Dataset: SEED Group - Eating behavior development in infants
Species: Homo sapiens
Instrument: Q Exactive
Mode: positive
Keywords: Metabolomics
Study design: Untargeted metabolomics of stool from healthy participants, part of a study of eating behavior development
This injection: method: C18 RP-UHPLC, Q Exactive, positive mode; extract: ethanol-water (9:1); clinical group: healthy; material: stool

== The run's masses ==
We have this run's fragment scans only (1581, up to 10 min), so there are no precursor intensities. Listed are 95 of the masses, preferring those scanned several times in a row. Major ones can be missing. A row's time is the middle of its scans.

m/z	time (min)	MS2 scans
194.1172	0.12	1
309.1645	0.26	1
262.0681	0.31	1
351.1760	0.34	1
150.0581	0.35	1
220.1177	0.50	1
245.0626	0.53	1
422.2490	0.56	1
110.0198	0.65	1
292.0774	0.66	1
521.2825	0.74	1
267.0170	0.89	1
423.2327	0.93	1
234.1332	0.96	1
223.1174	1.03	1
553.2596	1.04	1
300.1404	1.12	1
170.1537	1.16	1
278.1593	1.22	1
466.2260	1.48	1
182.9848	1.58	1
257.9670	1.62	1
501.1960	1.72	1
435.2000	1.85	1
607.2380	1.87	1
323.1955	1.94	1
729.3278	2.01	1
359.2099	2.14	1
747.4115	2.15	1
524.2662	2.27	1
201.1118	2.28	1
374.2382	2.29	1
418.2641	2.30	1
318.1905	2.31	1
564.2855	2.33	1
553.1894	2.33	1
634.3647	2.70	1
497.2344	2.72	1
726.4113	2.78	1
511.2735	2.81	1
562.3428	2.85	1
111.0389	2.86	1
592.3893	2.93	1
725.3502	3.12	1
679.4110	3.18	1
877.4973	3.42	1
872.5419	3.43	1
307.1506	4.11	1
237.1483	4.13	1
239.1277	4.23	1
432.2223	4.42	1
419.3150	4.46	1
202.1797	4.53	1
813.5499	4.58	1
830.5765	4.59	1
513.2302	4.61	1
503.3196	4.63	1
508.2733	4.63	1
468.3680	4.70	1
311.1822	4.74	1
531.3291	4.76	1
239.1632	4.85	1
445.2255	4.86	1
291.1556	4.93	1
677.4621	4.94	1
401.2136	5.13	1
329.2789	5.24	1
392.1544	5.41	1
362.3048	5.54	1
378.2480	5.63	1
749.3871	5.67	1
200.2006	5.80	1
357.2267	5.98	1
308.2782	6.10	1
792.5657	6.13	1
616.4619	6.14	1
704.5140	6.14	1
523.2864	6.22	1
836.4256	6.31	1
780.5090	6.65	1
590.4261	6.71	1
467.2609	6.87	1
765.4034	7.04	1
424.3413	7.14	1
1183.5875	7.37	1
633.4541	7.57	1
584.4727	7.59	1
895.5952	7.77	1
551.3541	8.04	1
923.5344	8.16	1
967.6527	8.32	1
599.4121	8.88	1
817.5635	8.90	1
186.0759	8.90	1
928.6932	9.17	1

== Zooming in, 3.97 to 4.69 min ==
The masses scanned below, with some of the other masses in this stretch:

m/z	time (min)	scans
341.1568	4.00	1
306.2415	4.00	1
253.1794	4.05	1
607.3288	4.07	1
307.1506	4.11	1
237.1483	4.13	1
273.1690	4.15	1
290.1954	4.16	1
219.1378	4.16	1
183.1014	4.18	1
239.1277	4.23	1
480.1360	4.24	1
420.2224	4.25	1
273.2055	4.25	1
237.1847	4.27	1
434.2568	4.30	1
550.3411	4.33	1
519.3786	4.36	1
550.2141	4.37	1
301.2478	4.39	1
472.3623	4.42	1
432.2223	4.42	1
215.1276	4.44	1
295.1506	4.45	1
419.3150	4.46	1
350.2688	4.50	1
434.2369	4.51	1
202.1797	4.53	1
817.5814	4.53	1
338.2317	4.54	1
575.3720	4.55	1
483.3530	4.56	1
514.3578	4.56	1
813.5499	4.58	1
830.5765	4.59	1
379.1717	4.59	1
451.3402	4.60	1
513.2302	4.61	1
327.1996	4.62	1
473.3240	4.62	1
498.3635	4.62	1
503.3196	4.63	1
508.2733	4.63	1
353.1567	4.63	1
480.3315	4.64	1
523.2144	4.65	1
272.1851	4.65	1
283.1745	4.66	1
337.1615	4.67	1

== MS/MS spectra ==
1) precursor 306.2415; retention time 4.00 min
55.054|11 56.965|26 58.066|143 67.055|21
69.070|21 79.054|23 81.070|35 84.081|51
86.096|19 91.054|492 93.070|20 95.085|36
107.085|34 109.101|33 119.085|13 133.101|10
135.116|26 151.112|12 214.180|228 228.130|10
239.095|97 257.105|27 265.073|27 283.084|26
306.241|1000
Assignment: Ion C19H32NO2+, likely [M]+ of C19H32NO2; structure open.
Peak formulas, by exact mass:
- 306.241: precursor
- 214.180: C12H24NO2+ (loss of C7H8)
- 135.116: C10H15+
- 109.101: C8H13+
- 107.085: C8H11+
- 95.085: C7H11+
- 93.070: C7H9+
- 91.054: C7H7+
- 84.081: C5H10N+
- 81.070: C6H9+
- 79.054: C6H7+
- 69.070: C5H9+
- 67.055: C5H7+
- 58.066: C3H8N+
Chance of each structure for C19H32NO2 [M]+:
- C[N+](C)(CCCCCCCCCC(=O)O)Cc1ccccc1 (in silico), p=0.21
- not listed, p=0.79

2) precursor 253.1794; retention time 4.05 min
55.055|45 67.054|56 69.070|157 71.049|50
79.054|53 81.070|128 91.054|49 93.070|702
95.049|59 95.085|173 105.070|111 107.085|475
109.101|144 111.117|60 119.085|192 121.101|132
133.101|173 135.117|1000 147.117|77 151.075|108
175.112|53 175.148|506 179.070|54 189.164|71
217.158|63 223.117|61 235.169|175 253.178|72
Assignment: Ion C15H25O3+, likely [M+H]+ of C15H24O3; structure open.
Peak formulas, by exact mass:
- 253.178: precursor
- 235.169: C15H23O2+ (loss of H2O)
- 217.158: C15H21O+ (loss of 2 H2O)
- 189.164: C14H21+ (loss of CH2O2 + H2O)
- 175.148: C13H19+ (loss of C2H6O3)
- 175.112: C12H15O+
- 151.075: C9H11O2+
- 147.117: C11H15+
- 135.117: C10H15+
- 121.101: C9H13+
- 119.085: C9H11+
- 111.117: C8H15+
- 109.101: C8H13+
- 107.085: C8H11+
- 105.070: C8H9+
- 95.085: C7H11+
- 95.049: C6H7O+
- 93.070: C7H9+
- 91.054: C7H7+
- 81.070: C6H9+
- 79.054: C6H7+
- 71.049: C4H7O+
- 69.070: C5H9+
- 67.054: C5H7+
- 55.055: C4H7+

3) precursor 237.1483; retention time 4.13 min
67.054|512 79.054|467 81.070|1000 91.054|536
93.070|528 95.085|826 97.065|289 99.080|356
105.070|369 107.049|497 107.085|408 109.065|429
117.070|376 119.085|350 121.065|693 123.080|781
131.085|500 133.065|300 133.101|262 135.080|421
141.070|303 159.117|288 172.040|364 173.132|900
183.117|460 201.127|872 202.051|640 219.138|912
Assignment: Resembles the [M+H]+ spectrum of 8-[3-oxo-2-[(E)-pent-2-enyl]cyclopenten-1-yl]octanoic acid (CCC=CCC1=C(CCCCCCCC(=O)O)CCC1=O, m/z 293.2111); the precursor differs by -C4H8. Ion C14H21O3+, neutral C14H20O3. The scaffold is a hypothesis.
Peak formulas, by exact mass:
- 219.138: C14H19O2+ (loss of H2O)
- 201.127: C14H17O+ (loss of 2 H2O)
- 183.117: C14H15+ (loss of 3 H2O)
- 173.132: C13H17+ (loss of CH2O2 + H2O)
- 159.117: C12H15+ (loss of C2H6O3)
- 135.080: C9H11O+
- 133.065: C9H9O+
- 131.085: C10H11+
- 123.080: C8H11O+
- 121.065: C8H9O+
- 119.085: C9H11+
- 117.070: C9H9+
- 109.065: C7H9O+
- 107.085: C8H11+
- 107.049: C7H7O+
- 105.070: C8H9+
- 97.065: C6H9O+
- 95.085: C7H11+
- 93.070: C7H9+
- 91.054: C7H7+
- 81.070: C6H9+
- 79.054: C6H7+

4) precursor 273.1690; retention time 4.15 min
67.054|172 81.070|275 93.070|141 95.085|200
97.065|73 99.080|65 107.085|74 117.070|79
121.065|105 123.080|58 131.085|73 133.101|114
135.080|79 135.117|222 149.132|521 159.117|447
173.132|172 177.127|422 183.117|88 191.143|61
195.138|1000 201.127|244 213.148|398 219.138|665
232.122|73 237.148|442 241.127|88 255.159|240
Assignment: Ion C14H25O5+, likely [M+H]+ of C14H24O5; structure open.
Peak formulas, by exact mass:
- 255.159: C14H23O4+ (loss of H2O)
- 237.148: C14H21O3+ (loss of 2 H2O)
- 219.138: C14H19O2+ (loss of 3 H2O)
- 213.148: C12H21O3+ (loss of C2H4O2)
- 201.127: C14H17O+
- 195.138: C12H19O2+ (loss of C2H6O3)
- 191.143: C13H19O+
- 183.117: C14H15+
- 177.127: C12H17O+
- 173.132: C13H17+
- 159.117: C12H15+
- 149.132: C11H17+
- 135.117: C10H15+
- 135.080: C9H11O+
- 131.085: C10H11+
- 123.080: C8H11O+
- 121.065: C8H9O+
- 117.070: C9H9+
- 107.085: C8H11+
- 99.080: C6H11O+
- 97.065: C6H9O+
- 95.085: C7H11+
- 93.070: C7H9+
- 81.070: C6H9+
- 67.054: C5H7+
Chance of each structure for C14H24O5 [M+H]+:
- 8-[5-(carboxymethyl)oxolan-2-yl]octanoic acid, O=C(O)CCCCCCCC1CCC(CC(=O)O)O1, p=0.34
- not listed, p=0.66

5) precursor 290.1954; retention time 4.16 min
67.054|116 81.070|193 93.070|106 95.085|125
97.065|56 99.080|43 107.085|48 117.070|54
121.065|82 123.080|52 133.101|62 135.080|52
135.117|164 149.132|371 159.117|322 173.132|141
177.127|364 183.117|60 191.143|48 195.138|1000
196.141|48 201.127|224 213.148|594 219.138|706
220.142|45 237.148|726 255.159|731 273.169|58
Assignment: Appears at about the same time as scan 4, and together they fit one molecule, C14H24O5, as [M+H]+ there and [M+NH4]+ here. So this ion is probably C14H28NO5+.
Peak formulas, by exact mass:
- 255.159: C14H23O4+ (loss of H2O + NH3)
- 237.148: C14H21O3+ (loss of 2 H2O + NH3)
- 219.138: C14H19O2+
- 213.148: C12H21O3+ (loss of C2H7NO2)
- 201.127: C14H17O+
- 195.138: C12H19O2+
- 191.143: C13H19O+
- 177.127: C12H17O+
- 173.132: C13H17+
- 159.117: C12H15+
- 149.132: C11H17+
- 135.117: C10H15+
- 135.080: C9H11O+
- 123.080: C8H11O+
- 121.065: C8H9O+
- 117.070: C9H9+
- 107.085: C8H11+
- 95.085: C7H11+
- 93.070: C7H9+
- 81.070: C6H9+

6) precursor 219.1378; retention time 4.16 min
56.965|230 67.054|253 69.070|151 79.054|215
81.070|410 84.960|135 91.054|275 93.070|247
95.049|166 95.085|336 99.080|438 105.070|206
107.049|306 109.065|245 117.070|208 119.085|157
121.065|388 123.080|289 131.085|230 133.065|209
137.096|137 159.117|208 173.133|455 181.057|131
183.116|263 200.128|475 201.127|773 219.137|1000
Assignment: Elutes with scan 3, and together they fit one molecule, C14H20O3, as [M+H]+ there and [M+H-H2O]+ here. So this ion is probably C14H19O2+.
Peak formulas, by exact mass:
- 219.137: precursor
- 201.127: C14H17O+ (loss of H2O)
- 183.116: C14H15+ (loss of 2 H2O)
- 173.133: C13H17+ (loss of CH2O2)
- 159.117: C12H15+ (loss of C2H4O2)
- 137.096: C9H13O+ (loss of C5H6O)
- 133.065: C9H9O+ (loss of C5H10O)
- 131.085: C10H11+ (loss of C4H8O2)
- 123.080: C8H11O+ (loss of C6H8O)
- 121.065: C8H9O+ (loss of C6H10O)
- 119.085: C9H11+
- 117.070: C9H9+
- 109.065: C7H9O+
- 107.049: C7H7O+
- 105.070: C8H9+
- 99.080: C6H11O+
- 95.085: C7H11+
- 95.049: C6H7O+
- 93.070: C7H9+
- 91.054: C7H7+
- 81.070: C6H9+
- 79.054: C6H7+
- 69.070: C5H9+
- 67.054: C5H7+

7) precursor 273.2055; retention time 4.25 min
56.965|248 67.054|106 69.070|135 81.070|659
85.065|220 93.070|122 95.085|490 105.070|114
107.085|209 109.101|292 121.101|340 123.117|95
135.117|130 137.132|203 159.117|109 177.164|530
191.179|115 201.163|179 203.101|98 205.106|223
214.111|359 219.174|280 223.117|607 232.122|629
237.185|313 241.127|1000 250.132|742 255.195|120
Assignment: Best ion formula, uncertain: C15H29O4+.
Peak formulas, by exact mass:
- 255.195: C15H27O3+ (loss of H2O)
- 237.185: C15H25O2+ (loss of 2 H2O)
- 219.174: C15H23O+ (loss of 3 H2O)
- 201.163: C15H21+
- 191.179: C14H23+
- 177.164: C13H21+
- 159.117: C12H15+
- 137.132: C10H17+
- 135.117: C10H15+
- 123.117: C9H15+
- 121.101: C9H13+
- 109.101: C8H13+
- 107.085: C8H11+
- 105.070: C8H9+
- 95.085: C7H11+
- 93.070: C7H9+
- 85.065: C5H9O+
- 81.070: C6H9+
- 69.070: C5H9+
- 67.054: C5H7+

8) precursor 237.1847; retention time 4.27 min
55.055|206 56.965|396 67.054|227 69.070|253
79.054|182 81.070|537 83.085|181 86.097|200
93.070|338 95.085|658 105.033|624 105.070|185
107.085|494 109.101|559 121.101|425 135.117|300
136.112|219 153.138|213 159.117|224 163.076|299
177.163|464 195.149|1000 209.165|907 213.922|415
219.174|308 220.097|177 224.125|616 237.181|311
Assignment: Precursor loses H2O to 219.174, C2H4O2 to 177.163. Small ions: 135.117 C10H15+, 121.101 C9H13+, 109.101 C8H13+, 107.085 C8H11+, 105.070 C8H9+, 95.085 C7H11+, 93.070 C7H9+, 86.097 C5H12N+, 83.085 C6H11+, 81.070 C6H9+, 79.054 C6H7+, 69.070 C5H9+, 67.054 C5H7+, 55.055 C4H7+. Possible markers: 86.097 (leucine or isoleucine immonium).

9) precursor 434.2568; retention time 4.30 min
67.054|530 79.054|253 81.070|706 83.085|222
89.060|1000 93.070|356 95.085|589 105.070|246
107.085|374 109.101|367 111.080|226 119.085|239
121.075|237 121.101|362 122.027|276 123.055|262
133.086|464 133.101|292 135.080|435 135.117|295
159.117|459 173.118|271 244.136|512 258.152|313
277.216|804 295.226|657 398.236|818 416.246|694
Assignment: Ion C21H40NO6S+, likely [M+H]+ of C21H39NO6S; structure open.
Peak formulas, by exact mass:
- 416.246: C21H38NO5S+ (loss of H2O)
- 398.236: C21H36NO4S+ (loss of 2 H2O)
- 295.226: C18H31O3+
- 277.216: C18H29O2+
- 258.152: C13H24NO2S+
- 244.136: C12H22NO2S+
- 173.118: C9H17O3+
- 159.117: C12H15+
- 135.117: C10H15+
- 135.080: C9H11O+
- 122.027: C3H8NO2S+
- 121.101: C9H13+
- 119.085: C9H11+
- 111.080: C7H11O+
- 109.101: C8H13+
- 107.085: C8H11+
- 105.070: C8H9+
- 95.085: C7H11+
- 93.070: C7H9+
- 83.085: C6H11+
- 81.070: C6H9+
- 79.054: C6H7+
- 67.054: C5H7+

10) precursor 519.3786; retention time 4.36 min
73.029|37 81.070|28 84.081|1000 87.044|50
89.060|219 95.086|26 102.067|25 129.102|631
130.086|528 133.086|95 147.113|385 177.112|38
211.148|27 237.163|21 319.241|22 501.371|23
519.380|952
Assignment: Composition C30H51N2O5+; not identified further.
Peak formulas, by exact mass:
- 519.380: precursor
- 147.113: C6H15N2O2+
- 130.086: C6H12NO2+
- 129.102: C6H13N2O+
- 87.044: C4H7O2+
- 84.081: C5H10N+

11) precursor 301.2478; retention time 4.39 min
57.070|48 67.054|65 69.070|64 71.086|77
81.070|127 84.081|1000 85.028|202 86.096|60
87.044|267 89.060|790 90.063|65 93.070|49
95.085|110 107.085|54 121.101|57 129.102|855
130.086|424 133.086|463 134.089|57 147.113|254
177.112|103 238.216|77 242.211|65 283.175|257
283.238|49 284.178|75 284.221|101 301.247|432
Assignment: C16H32N2O3, [M+H]+: Lys-C10:0 or an isomer (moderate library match). CCCCCCCCCC(=O)NC(CCCCN)C(=O)O.
Peak formulas, by exact mass:
- 301.247: precursor
- 284.221: C16H30NO3+ (loss of NH3)
- 283.238: C16H31N2O2+ (loss of H2O)
- 238.216: C15H28NO+ (loss of CH5NO2)
- 147.113: C6H15N2O2+
- 130.086: C6H12NO2+
- 129.102: C6H13N2O+
- 121.101: C9H13+
- 107.085: C8H11+
- 95.085: C7H11+
- 93.070: C7H9+
- 87.044: C4H7O2+
- 86.096: C5H12N+
- 85.028: C4H5O2+
- 84.081: C5H10N+
- 81.070: C6H9+
- 71.086: C5H11+
- 69.070: C5H9+
- 67.054: C5H7+
- 57.070: C4H9+

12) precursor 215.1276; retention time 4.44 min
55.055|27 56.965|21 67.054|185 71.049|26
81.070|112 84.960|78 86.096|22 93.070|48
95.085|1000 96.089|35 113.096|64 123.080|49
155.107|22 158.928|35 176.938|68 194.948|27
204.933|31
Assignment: Ion C11H19O4+, likely [M+H]+ of C11H18O4; structure open.
Peak formulas, by exact mass:
- 123.080: C8H11O+ (loss of C3H8O3)
- 113.096: C7H13O+
- 95.085: C7H11+
- 93.070: C7H9+
- 81.070: C6H9+
- 67.054: C5H7+

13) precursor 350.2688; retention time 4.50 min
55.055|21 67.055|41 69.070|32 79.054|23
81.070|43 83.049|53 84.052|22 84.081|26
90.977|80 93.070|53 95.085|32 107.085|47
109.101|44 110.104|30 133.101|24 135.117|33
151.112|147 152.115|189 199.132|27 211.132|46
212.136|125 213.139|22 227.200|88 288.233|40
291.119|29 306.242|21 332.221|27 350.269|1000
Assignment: Best ion formula, uncertain: C21H36NO3+.
Peak formulas, by exact mass:
- 350.269: precursor
- 306.242: C19H32NO2+ (loss of C2H4O)
- 288.233: C19H30NO+ (loss of C2H6O2)
- 227.200: C14H27O2+
- 211.132: C12H19O3+
- 199.132: C11H19O3+
- 151.112: C10H15O+
- 135.117: C10H15+
- 109.101: C8H13+
- 107.085: C8H11+
- 95.085: C7H11+
- 93.070: C7H9+
- 84.081: C5H10N+
- 83.049: C5H7O+
- 81.070: C6H9+
- 79.054: C6H7+
- 69.070: C5H9+
- 67.055: C5H7+
- 55.055: C4H7+

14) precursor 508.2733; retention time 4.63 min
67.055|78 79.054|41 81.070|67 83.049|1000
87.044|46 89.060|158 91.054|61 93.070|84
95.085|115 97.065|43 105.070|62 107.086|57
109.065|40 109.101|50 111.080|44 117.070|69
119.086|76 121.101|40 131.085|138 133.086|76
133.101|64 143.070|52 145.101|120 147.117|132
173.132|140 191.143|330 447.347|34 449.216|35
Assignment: Ion C23H42NO11+, likely [M+NH4]+ of C23H38O11; structure open.
Peak formulas, by exact mass:
- 191.143: C13H19O+
- 173.132: C13H17+
- 147.117: C11H15+
- 145.101: C11H13+
- 143.070: C7H11O3+
- 131.085: C10H11+
- 119.086: C9H11+
- 117.070: C9H9+
- 111.080: C7H11O+
- 109.101: C8H13+
- 109.065: C7H9O+
- 107.086: C8H11+
- 105.070: C8H9+
- 97.065: C6H9O+
- 95.085: C7H11+
- 93.070: C7H9+
- 91.054: C7H7+
- 89.060: C4H9O2+
- 87.044: C4H7O2+
- 83.049: C5H7O+
- 81.070: C6H9+
- 79.054: C6H7+
- 67.055: C5H7+

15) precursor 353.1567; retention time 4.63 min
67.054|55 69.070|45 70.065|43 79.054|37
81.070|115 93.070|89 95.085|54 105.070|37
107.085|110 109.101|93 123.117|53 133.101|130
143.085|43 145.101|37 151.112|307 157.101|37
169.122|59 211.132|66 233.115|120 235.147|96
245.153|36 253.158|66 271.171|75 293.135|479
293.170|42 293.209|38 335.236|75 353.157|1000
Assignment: Ion C16H26NaO7+, likely [M+Na]+ of C16H26O7; structure open.
Peak formulas, by exact mass:
- 353.157: precursor
- 293.135: C14H22NaO5+ (loss of C2H4O2)
- 233.115: C12H18NaO3+
- 211.132: C12H19O3+
- 169.122: C10H17O2+
- 157.101: C12H13+
- 151.112: C10H15O+
- 145.101: C11H13+
- 143.085: C11H11+
- 123.117: C9H15+
- 109.101: C8H13+
- 107.085: C8H11+
- 105.070: C8H9+
- 95.085: C7H11+
- 93.070: C7H9+
- 81.070: C6H9+
- 79.054: C6H7+
- 69.070: C5H9+
- 67.054: C5H7+

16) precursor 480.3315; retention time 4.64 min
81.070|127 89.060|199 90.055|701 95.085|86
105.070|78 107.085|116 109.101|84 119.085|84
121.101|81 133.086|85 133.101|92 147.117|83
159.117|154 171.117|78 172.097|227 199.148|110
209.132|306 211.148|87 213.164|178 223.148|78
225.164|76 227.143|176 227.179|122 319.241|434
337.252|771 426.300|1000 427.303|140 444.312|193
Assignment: Ala-CA, CC(NC(=O)CCC(C)C1CCC2C3C(O)CC4CC(O)CCC4(C)C3CC(O)C12C)C(=O)O or a close isomer (C27H45NO6, [M+H]+).
Peak formulas, by exact mass:
- 444.312: C27H42NO4+ (loss of 2 H2O)
- 426.300: C27H40NO3+ (loss of 3 H2O)
- 337.252: C24H33O+
- 319.241: C24H31+
- 227.179: C17H23+
- 227.143: C16H19O+
- 225.164: C17H21+
- 223.148: C17H19+
- 213.164: C16H21+
- 211.148: C16H19+
- 209.132: C16H17+
- 199.148: C15H19+
- 172.097: C8H14NO3+
- 171.117: C13H15+
- 159.117: C12H15+
- 147.117: C11H15+
- 121.101: C9H13+
- 119.085: C9H11+
- 109.101: C8H13+
- 107.085: C8H11+
- 105.070: C8H9+
- 95.085: C7H11+
- 90.055: C3H8NO2+
- 81.070: C6H9+
Chance of each structure for C27H45NO6 [M+H]+:
- Ala-CA, CC(NC(=O)CCC(C)C1CCC2C3C(O)CC4CC(O)CCC4(C)C3CC(O)C12C)C(=O)O, p=0.18
- CC(CCC(=O)NCCC(=O)O)C1CCC2C3C(O)CC4CC(O)CCC4(C)C3CC(O)C12C, p=0.03
- not listed, p=0.79

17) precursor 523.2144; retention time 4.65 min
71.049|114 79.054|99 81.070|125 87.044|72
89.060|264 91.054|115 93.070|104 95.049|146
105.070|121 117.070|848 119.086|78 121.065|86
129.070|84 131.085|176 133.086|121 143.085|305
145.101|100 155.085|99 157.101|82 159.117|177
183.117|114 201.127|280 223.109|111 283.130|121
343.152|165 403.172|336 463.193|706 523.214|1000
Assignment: Ion C24H36NaO11+, likely [M+Na]+ of C24H36O11; structure open.
Peak formulas, by exact mass:
- 523.214: precursor
- 463.193: C22H32NaO9+ (loss of C2H4O2)
- 403.172: C20H28NaO7+
- 343.152: C18H24NaO5+
- 283.130: C16H20NaO3+
- 223.109: C14H16NaO+
- 201.127: C14H17O+
- 183.117: C14H15+
- 159.117: C12H15+
- 157.101: C12H13+
- 155.085: C12H11+
- 145.101: C11H13+
- 143.085: C11H11+
- 131.085: C10H11+
- 129.070: C10H9+
- 121.065: C8H9O+
- 119.086: C9H11+
- 117.070: C9H9+
- 105.070: C8H9+
- 95.049: C6H7O+
- 93.070: C7H9+
- 91.054: C7H7+
- 89.060: C4H9O2+
- 87.044: C4H7O2+
- 81.070: C6H9+
- 79.054: C6H7+
- 71.049: C4H7O+

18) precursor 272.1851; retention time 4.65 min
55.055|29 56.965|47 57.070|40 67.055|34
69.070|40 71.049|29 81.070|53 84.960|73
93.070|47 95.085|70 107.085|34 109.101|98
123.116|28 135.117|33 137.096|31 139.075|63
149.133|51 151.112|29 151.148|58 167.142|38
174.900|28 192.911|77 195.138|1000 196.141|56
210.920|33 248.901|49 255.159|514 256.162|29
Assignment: Composition C14H26NO4+; not identified further.
Peak formulas, by exact mass:
- 255.159: C14H23O4+ (loss of NH3)
- 195.138: C12H19O2+ (loss of C2H7NO2)
- 151.148: C11H19+
- 149.133: C11H17+
- 139.075: C8H11O2+
- 109.101: C8H13+
- 95.085: C7H11+
- 93.070: C7H9+
- 81.070: C6H9+

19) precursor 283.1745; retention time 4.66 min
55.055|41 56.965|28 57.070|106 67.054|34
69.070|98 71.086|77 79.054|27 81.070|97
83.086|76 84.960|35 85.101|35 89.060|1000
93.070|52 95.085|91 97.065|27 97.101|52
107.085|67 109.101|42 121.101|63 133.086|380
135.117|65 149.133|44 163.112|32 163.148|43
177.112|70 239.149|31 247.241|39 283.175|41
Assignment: Hexaethylene glycol, OCCOCCOCCOCCOCCOCCO or a close isomer (C12H26O7, [M+H]+). Likely class: Organooxygen compounds.
Peak formulas, by exact mass:
- 283.175: precursor
- 177.112: C8H17O4+
- 149.133: C11H17+
- 135.117: C10H15+
- 121.101: C9H13+
- 109.101: C8H13+
- 107.085: C8H11+
- 97.101: C7H13+
- 95.085: C7H11+
- 93.070: C7H9+
- 89.060: C4H9O2+
- 83.086: C6H11+
- 81.070: C6H9+
- 71.086: C5H11+
- 69.070: C5H9+
- 57.070: C4H9+
- 55.055: C4H7+
Chance of each structure for C12H26O7 [M+H]+:
- Hexaethylene glycol, OCCOCCOCCOCCOCCOCCO, p=0.46
- not listed, p=0.54

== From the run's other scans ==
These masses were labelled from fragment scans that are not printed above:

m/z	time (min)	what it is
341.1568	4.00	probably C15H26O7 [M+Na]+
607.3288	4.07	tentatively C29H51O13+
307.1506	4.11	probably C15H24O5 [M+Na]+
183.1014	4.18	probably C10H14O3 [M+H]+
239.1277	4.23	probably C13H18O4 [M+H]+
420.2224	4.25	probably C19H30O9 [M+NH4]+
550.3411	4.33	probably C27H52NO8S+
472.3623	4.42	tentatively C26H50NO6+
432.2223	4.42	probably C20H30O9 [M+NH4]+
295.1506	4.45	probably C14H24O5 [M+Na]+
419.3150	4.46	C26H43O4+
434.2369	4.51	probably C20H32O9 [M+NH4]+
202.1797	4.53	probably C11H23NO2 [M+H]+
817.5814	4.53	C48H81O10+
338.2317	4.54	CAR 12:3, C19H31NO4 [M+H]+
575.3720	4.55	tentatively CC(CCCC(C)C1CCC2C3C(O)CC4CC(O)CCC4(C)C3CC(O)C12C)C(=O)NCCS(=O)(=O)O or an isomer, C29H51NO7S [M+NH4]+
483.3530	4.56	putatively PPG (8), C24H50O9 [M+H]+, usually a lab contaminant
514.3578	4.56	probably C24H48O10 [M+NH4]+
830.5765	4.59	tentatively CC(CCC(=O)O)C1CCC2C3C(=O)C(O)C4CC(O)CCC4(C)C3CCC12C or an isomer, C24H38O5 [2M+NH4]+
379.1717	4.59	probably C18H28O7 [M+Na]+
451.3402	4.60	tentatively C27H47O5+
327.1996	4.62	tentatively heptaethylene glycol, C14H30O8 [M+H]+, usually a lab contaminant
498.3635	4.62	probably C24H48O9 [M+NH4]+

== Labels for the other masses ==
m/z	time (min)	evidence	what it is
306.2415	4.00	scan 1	probably C19H32NO2 [M]+
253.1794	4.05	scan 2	probably C15H24O3 [M+H]+
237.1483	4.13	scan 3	probably C14H20O3 [M+H]+
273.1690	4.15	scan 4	probably C14H24O5 [M+H]+
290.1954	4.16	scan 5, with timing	probably [M+NH4]+ of the molecule that gives 273.1690 (C14H24O5)
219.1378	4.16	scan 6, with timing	probably [M+H-H2O]+ of the molecule that gives 237.1483 (C14H20O3)
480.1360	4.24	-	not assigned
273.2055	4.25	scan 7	tentatively C15H29O4+
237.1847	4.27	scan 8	not assigned
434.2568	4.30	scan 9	probably C21H39NO6S [M+H]+
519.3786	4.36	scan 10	C30H51N2O5+
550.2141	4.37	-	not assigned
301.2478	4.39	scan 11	tentatively Lys-C10:0 or an isomer, C16H32N2O3 [M+H]+
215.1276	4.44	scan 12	probably C11H18O4 [M+H]+
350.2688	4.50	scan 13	tentatively C21H36NO3+
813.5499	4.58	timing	probably [2M+H]+ of the molecule that gives 830.5765 (C24H38O5)
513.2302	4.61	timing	probably [M+Na]+ of the molecule that gives 508.2733 (C23H38O11)
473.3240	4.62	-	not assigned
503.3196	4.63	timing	probably [M+Na]+ of the molecule that gives 498.3635 (C24H48O9)
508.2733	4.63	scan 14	probably C23H38O11 [M+NH4]+
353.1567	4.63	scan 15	probably C16H26O7 [M+Na]+
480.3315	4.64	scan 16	Ala-CA or an isomer, C27H45NO6 [M+H]+
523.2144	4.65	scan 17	probably C24H36O11 [M+Na]+
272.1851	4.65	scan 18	C14H26NO4+
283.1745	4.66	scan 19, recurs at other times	Hexaethylene glycol or an isomer, C12H26O7 [M+H]+, usually a lab contaminant (perhaps background, or a peak's tail)
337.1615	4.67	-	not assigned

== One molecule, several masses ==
- At 4.13 min, 2 masses probably come from one molecule, C14H20O3: 237.1483 [M+H]+ and 219.1378 [M+H-H2O]+.
- At 4.15 min, 2 masses probably come from one molecule, C14H24O5: 273.1690 [M+H]+ and 290.1954 [M+NH4]+.
- At 4.59 min, 2 masses probably come from one molecule, tentatively CC(CCC(=O)O)C1CCC2C3C(=O)C(O)C4CC(O)CCC4(C)C3CCC12C or an isomer (C24H38O5): 830.5765 [2M+NH4]+ and 813.5499 [2M+H]+.
- At 4.62 min, 2 masses probably come from one molecule, C24H48O9: 498.3635 [M+NH4]+ and 503.3196 [M+Na]+.
- At 4.63 min, 2 masses probably come from one molecule, C23H38O11: 508.2733 [M+NH4]+ and 513.2302 [M+Na]+.